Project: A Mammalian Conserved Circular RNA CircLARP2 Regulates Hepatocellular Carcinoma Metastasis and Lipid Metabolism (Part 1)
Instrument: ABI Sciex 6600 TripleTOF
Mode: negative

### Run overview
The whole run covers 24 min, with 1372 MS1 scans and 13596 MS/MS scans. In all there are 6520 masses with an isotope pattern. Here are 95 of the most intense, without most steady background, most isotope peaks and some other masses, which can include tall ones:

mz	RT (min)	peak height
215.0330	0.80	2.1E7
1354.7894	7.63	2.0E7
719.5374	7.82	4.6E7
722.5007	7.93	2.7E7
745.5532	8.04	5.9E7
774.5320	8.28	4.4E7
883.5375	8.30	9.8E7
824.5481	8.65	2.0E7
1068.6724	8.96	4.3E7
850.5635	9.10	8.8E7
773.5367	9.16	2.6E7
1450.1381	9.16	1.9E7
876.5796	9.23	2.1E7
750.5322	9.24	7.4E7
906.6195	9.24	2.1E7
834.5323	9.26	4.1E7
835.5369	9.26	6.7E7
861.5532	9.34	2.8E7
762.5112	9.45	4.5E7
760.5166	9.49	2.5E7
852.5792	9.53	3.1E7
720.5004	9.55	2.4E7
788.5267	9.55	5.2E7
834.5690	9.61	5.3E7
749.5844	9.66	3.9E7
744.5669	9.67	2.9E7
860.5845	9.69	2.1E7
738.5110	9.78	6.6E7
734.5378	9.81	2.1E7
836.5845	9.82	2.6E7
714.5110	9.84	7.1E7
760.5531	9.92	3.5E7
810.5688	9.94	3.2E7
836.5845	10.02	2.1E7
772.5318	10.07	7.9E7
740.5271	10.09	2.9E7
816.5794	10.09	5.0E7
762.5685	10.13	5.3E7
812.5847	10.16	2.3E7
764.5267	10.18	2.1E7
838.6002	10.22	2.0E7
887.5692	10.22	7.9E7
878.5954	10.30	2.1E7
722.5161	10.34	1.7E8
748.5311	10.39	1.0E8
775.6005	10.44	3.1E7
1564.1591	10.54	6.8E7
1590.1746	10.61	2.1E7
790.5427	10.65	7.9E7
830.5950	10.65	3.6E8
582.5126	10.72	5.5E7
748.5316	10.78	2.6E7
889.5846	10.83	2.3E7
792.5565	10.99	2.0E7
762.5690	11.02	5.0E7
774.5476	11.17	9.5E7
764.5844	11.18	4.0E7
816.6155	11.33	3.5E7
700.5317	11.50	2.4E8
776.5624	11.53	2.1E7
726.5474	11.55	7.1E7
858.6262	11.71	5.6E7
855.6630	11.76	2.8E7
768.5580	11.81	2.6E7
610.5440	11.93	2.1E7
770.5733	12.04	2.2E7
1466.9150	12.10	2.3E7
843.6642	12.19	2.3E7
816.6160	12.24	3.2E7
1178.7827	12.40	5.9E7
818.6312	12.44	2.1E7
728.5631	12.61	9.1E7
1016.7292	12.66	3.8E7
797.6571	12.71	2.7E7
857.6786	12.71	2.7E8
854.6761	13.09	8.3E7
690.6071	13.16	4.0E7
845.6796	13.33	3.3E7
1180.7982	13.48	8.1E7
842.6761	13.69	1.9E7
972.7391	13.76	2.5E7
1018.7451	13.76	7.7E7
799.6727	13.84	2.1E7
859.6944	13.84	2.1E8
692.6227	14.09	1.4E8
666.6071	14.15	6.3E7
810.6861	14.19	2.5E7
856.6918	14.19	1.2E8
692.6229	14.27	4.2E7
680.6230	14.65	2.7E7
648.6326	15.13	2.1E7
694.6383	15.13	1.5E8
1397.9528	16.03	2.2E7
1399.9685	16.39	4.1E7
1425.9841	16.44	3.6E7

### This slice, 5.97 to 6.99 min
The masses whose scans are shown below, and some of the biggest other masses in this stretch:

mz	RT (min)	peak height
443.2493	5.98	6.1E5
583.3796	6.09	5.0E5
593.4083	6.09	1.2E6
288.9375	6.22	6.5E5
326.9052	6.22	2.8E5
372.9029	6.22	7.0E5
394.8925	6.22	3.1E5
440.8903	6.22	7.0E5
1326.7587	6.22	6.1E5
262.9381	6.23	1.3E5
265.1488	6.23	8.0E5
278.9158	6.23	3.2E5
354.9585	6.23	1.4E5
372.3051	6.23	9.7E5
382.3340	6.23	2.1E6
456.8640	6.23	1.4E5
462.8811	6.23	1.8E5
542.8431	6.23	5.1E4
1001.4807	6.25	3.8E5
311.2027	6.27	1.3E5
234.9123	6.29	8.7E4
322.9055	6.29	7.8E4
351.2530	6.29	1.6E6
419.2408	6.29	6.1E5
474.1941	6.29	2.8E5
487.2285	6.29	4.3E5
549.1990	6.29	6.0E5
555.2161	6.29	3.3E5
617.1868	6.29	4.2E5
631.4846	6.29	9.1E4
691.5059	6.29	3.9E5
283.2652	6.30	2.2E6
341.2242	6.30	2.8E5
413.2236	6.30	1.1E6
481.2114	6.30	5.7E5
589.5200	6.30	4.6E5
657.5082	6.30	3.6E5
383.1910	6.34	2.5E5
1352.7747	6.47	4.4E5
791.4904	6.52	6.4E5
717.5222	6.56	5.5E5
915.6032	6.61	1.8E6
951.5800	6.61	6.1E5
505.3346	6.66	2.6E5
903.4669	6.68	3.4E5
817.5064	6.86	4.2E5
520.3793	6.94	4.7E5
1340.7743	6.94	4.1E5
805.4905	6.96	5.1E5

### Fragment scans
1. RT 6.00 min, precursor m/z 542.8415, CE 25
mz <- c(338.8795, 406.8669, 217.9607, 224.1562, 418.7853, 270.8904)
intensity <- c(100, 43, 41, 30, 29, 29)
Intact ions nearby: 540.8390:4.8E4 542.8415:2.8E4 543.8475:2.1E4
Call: Reads as inorganic or metal-containing ion.

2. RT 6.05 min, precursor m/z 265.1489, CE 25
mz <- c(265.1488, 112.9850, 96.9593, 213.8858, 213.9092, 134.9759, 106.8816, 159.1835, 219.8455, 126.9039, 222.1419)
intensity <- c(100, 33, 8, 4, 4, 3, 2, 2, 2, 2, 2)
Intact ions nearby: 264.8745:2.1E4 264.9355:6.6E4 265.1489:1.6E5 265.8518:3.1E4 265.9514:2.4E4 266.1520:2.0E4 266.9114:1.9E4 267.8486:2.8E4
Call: Ion formula probably C12H25O4S-.

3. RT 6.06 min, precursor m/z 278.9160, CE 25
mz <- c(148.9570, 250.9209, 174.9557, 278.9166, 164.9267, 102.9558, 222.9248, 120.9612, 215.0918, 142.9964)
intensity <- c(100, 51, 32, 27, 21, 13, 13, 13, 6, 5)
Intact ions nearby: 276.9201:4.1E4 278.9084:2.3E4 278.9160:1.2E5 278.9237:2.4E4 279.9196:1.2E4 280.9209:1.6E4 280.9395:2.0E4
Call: Reads as inorganic or metal-containing ion.

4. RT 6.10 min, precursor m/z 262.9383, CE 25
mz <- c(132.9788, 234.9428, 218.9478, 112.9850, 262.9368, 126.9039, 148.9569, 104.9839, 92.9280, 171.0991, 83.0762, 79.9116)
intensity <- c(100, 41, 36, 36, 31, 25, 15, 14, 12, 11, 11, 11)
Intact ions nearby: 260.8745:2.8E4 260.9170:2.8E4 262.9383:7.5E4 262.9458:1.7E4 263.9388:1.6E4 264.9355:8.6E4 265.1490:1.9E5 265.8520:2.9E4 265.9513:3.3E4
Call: Reads as inorganic or metal-containing ion.

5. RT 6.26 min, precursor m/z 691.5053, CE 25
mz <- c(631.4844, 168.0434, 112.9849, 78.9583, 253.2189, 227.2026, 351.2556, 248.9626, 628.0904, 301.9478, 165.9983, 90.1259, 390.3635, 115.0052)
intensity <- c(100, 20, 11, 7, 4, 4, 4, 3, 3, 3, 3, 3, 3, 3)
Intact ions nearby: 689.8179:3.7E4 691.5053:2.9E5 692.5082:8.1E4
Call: Level 3: SM 30:1;O2 | C35H71N2O6P | [M+HCOO]-.
Assigned peaks: 631.4844: C34H68N2O6P- loss of C2H4O2; 253.2189: C16H29O2-; 168.0434: C4H11NO4P-; 78.9583: O3P-

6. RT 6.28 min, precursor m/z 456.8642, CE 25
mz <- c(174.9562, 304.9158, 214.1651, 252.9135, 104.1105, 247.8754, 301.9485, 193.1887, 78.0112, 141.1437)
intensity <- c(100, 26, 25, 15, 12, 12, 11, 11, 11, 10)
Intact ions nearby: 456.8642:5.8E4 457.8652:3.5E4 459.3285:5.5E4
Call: Reads as inorganic or metal-containing ion.

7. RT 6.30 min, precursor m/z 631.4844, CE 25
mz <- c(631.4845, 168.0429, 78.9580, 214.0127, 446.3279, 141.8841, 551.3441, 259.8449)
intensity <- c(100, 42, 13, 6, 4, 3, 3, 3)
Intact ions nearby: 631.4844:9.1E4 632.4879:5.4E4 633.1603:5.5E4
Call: Elutes with scan 5, which has this ion among its fragments, so it may be a piece broken off in the ion source. Going by this scan only: Likely formula C34H69N2O6P ([M-H]-, ion C34H68N2O6P-).
Assigned peaks: 631.4845: C34H68N2O6P- precursor; 168.0429: C4H11NO4P-

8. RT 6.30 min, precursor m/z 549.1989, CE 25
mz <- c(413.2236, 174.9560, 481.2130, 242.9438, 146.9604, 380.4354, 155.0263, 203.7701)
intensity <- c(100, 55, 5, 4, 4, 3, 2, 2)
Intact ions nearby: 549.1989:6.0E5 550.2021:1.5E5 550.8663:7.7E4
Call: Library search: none. Formula candidates: C22H38N4O6PS2-, score 0.22.

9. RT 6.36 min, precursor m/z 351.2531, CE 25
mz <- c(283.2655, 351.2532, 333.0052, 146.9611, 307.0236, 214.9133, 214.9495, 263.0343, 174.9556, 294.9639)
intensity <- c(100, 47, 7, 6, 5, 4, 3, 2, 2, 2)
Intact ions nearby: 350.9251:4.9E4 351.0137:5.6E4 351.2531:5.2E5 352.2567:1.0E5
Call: Composition C19H36NaO4-; not identified further. This ion alone may not settle the call.
Assigned peaks: 351.2532: C19H36NaO4- precursor; 283.2655: C18H35O2- loss of CHNaO2

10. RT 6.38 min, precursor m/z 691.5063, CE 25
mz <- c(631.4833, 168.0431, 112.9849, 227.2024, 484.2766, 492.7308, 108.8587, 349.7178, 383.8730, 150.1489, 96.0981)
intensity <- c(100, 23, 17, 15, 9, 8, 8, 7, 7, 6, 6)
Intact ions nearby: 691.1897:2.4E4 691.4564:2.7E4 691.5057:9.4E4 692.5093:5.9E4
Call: [M+HCOO]- of SM 30:1;O2, C35H71N2O6P (rule-based lipid annotation).
Assigned peaks: 631.4833: C34H68N2O6P- loss of C2H4O2; 227.2024: C14H27O2-; 168.0431: C4H11NO4P-

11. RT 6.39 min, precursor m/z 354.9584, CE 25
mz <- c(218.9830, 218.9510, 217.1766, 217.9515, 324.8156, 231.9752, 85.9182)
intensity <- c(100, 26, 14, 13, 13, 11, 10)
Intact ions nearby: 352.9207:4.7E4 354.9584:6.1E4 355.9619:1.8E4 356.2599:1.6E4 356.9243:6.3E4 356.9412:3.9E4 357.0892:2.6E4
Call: Reads as inorganic or metal-containing ion.

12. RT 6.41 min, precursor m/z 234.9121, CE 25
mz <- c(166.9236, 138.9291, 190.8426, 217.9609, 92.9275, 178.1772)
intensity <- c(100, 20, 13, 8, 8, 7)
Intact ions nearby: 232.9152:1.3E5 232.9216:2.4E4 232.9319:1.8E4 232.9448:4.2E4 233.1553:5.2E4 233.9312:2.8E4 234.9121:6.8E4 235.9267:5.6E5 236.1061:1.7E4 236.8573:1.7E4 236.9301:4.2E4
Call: Reads as inorganic or metal-containing ion.

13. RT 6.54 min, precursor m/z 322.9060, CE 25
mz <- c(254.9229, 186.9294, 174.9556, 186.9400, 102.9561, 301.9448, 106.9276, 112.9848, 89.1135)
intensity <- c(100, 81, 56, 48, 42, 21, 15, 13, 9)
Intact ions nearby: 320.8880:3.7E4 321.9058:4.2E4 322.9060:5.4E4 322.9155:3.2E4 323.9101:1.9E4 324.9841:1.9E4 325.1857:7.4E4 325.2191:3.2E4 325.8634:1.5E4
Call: Reads as inorganic or metal-containing ion.

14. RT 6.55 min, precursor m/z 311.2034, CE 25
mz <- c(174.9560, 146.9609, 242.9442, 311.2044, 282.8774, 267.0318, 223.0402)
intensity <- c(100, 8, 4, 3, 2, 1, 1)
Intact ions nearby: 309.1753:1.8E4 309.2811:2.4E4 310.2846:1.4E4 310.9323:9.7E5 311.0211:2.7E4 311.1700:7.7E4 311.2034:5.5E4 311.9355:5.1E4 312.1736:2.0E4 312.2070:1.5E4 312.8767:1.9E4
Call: Ion formula probably C21H27O2-. Much of the strong signal is not assigned to this ion. The spectrum may be mixed.

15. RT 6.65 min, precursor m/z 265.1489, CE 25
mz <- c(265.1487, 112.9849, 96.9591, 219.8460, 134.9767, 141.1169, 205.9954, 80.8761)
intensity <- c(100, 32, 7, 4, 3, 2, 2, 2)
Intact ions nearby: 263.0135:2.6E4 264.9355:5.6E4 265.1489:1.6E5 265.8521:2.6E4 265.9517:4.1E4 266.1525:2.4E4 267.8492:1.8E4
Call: Ion formula probably C12H25O4S-.

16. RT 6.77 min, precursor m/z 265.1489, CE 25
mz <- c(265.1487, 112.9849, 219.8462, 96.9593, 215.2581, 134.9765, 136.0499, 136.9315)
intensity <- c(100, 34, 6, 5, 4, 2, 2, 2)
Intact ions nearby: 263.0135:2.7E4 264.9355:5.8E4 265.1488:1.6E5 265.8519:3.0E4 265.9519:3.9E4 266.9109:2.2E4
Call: Ion formula probably C12H25O4S-.

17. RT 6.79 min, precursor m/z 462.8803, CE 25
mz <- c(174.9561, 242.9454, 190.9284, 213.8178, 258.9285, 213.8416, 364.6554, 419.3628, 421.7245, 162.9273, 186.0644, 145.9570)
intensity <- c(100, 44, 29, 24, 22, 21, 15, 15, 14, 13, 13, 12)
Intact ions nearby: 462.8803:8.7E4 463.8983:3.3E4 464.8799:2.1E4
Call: Reads as inorganic or metal-containing ion.

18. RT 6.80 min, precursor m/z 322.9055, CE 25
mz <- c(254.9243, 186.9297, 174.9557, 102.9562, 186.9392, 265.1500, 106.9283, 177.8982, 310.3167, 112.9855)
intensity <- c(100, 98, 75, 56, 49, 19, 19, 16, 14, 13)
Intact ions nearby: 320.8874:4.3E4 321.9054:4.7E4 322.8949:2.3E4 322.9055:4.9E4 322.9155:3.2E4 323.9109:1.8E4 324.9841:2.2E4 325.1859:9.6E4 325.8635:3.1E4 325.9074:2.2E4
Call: Reads as inorganic or metal-containing ion. The spectrum may be mixed.

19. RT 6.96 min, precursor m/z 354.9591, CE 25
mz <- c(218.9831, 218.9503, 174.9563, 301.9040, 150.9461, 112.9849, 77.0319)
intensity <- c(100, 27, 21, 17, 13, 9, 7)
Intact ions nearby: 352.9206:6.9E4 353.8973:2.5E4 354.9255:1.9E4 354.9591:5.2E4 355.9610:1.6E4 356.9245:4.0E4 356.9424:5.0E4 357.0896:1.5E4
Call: Reads as inorganic or metal-containing ion.

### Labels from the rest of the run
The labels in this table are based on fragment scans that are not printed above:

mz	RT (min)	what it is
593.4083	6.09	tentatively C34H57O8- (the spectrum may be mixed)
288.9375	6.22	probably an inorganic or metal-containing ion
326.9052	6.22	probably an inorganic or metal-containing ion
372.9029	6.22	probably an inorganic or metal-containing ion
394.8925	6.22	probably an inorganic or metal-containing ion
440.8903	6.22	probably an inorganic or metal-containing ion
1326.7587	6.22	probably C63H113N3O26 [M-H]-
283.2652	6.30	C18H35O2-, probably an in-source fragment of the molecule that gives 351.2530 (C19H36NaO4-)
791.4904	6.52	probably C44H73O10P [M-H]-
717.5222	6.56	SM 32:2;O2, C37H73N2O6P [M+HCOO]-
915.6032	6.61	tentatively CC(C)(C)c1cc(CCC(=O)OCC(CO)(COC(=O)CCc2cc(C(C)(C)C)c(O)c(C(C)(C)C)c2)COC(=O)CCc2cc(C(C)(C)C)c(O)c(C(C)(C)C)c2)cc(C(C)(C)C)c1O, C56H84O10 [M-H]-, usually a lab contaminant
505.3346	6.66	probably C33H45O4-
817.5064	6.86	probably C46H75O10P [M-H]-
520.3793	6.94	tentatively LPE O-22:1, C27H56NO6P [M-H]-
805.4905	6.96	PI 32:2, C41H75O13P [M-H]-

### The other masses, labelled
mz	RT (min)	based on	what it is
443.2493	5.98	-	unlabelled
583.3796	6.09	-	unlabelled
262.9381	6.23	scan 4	probably an inorganic or metal-containing ion
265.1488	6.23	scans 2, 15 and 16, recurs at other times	tentatively C12H25O4S- (perhaps background, or a peak's tail)
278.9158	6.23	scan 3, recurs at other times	probably an inorganic or metal-containing ion (perhaps background, or a peak's tail)
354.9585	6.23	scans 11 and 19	probably an inorganic or metal-containing ion
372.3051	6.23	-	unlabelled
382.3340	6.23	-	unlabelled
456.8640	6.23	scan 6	probably an inorganic or metal-containing ion
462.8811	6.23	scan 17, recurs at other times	probably an inorganic or metal-containing ion (perhaps background, or a peak's tail)
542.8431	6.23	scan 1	probably an inorganic or metal-containing ion
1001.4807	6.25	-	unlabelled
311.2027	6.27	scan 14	tentatively C21H27O2- (the spectrum may be mixed)
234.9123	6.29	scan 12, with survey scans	probably an isotope peak of 232.9153
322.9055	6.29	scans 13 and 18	probably an inorganic or metal-containing ion
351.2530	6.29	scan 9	probably C19H36NaO4-
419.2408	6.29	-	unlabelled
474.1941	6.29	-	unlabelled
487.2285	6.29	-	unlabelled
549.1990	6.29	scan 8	unlabelled
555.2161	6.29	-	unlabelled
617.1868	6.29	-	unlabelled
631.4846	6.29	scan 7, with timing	C34H68N2O6P-, probably an in-source fragment of the molecule that gives 691.5059 (SM 30:1;O2)
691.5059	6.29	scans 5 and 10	SM 30:1;O2, C35H71N2O6P [M+HCOO]-
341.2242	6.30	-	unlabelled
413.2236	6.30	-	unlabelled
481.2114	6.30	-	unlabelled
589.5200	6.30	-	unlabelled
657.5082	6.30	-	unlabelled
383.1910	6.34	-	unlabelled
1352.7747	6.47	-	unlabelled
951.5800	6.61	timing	probably [M+Cl]- of the molecule that gives 915.6032 (C56H84O10), usually a lab contaminant
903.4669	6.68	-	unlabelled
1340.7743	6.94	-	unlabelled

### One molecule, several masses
- At 6.29 min, 2 masses probably come from one molecule, SM 30:1;O2 (C35H71N2O6P): 691.5059 [M+HCOO]- and 631.4846 fragment.
- At 6.61 min, 2 masses probably come from one molecule, tentatively CC(C)(C)c1cc(CCC(=O)OCC(CO)(COC(=O)CCc2cc(C(C)(C)C)c(O)c(C(C)(C)C)c2)COC(=O)CCc2cc(C(C)(C)C)c(O)c(C(C)(C)C)c2)cc(C(C)(C)C)c1O (C56H84O10), usually a lab contaminant: 915.6032 [M-H]- and 951.5800 [M+Cl]-.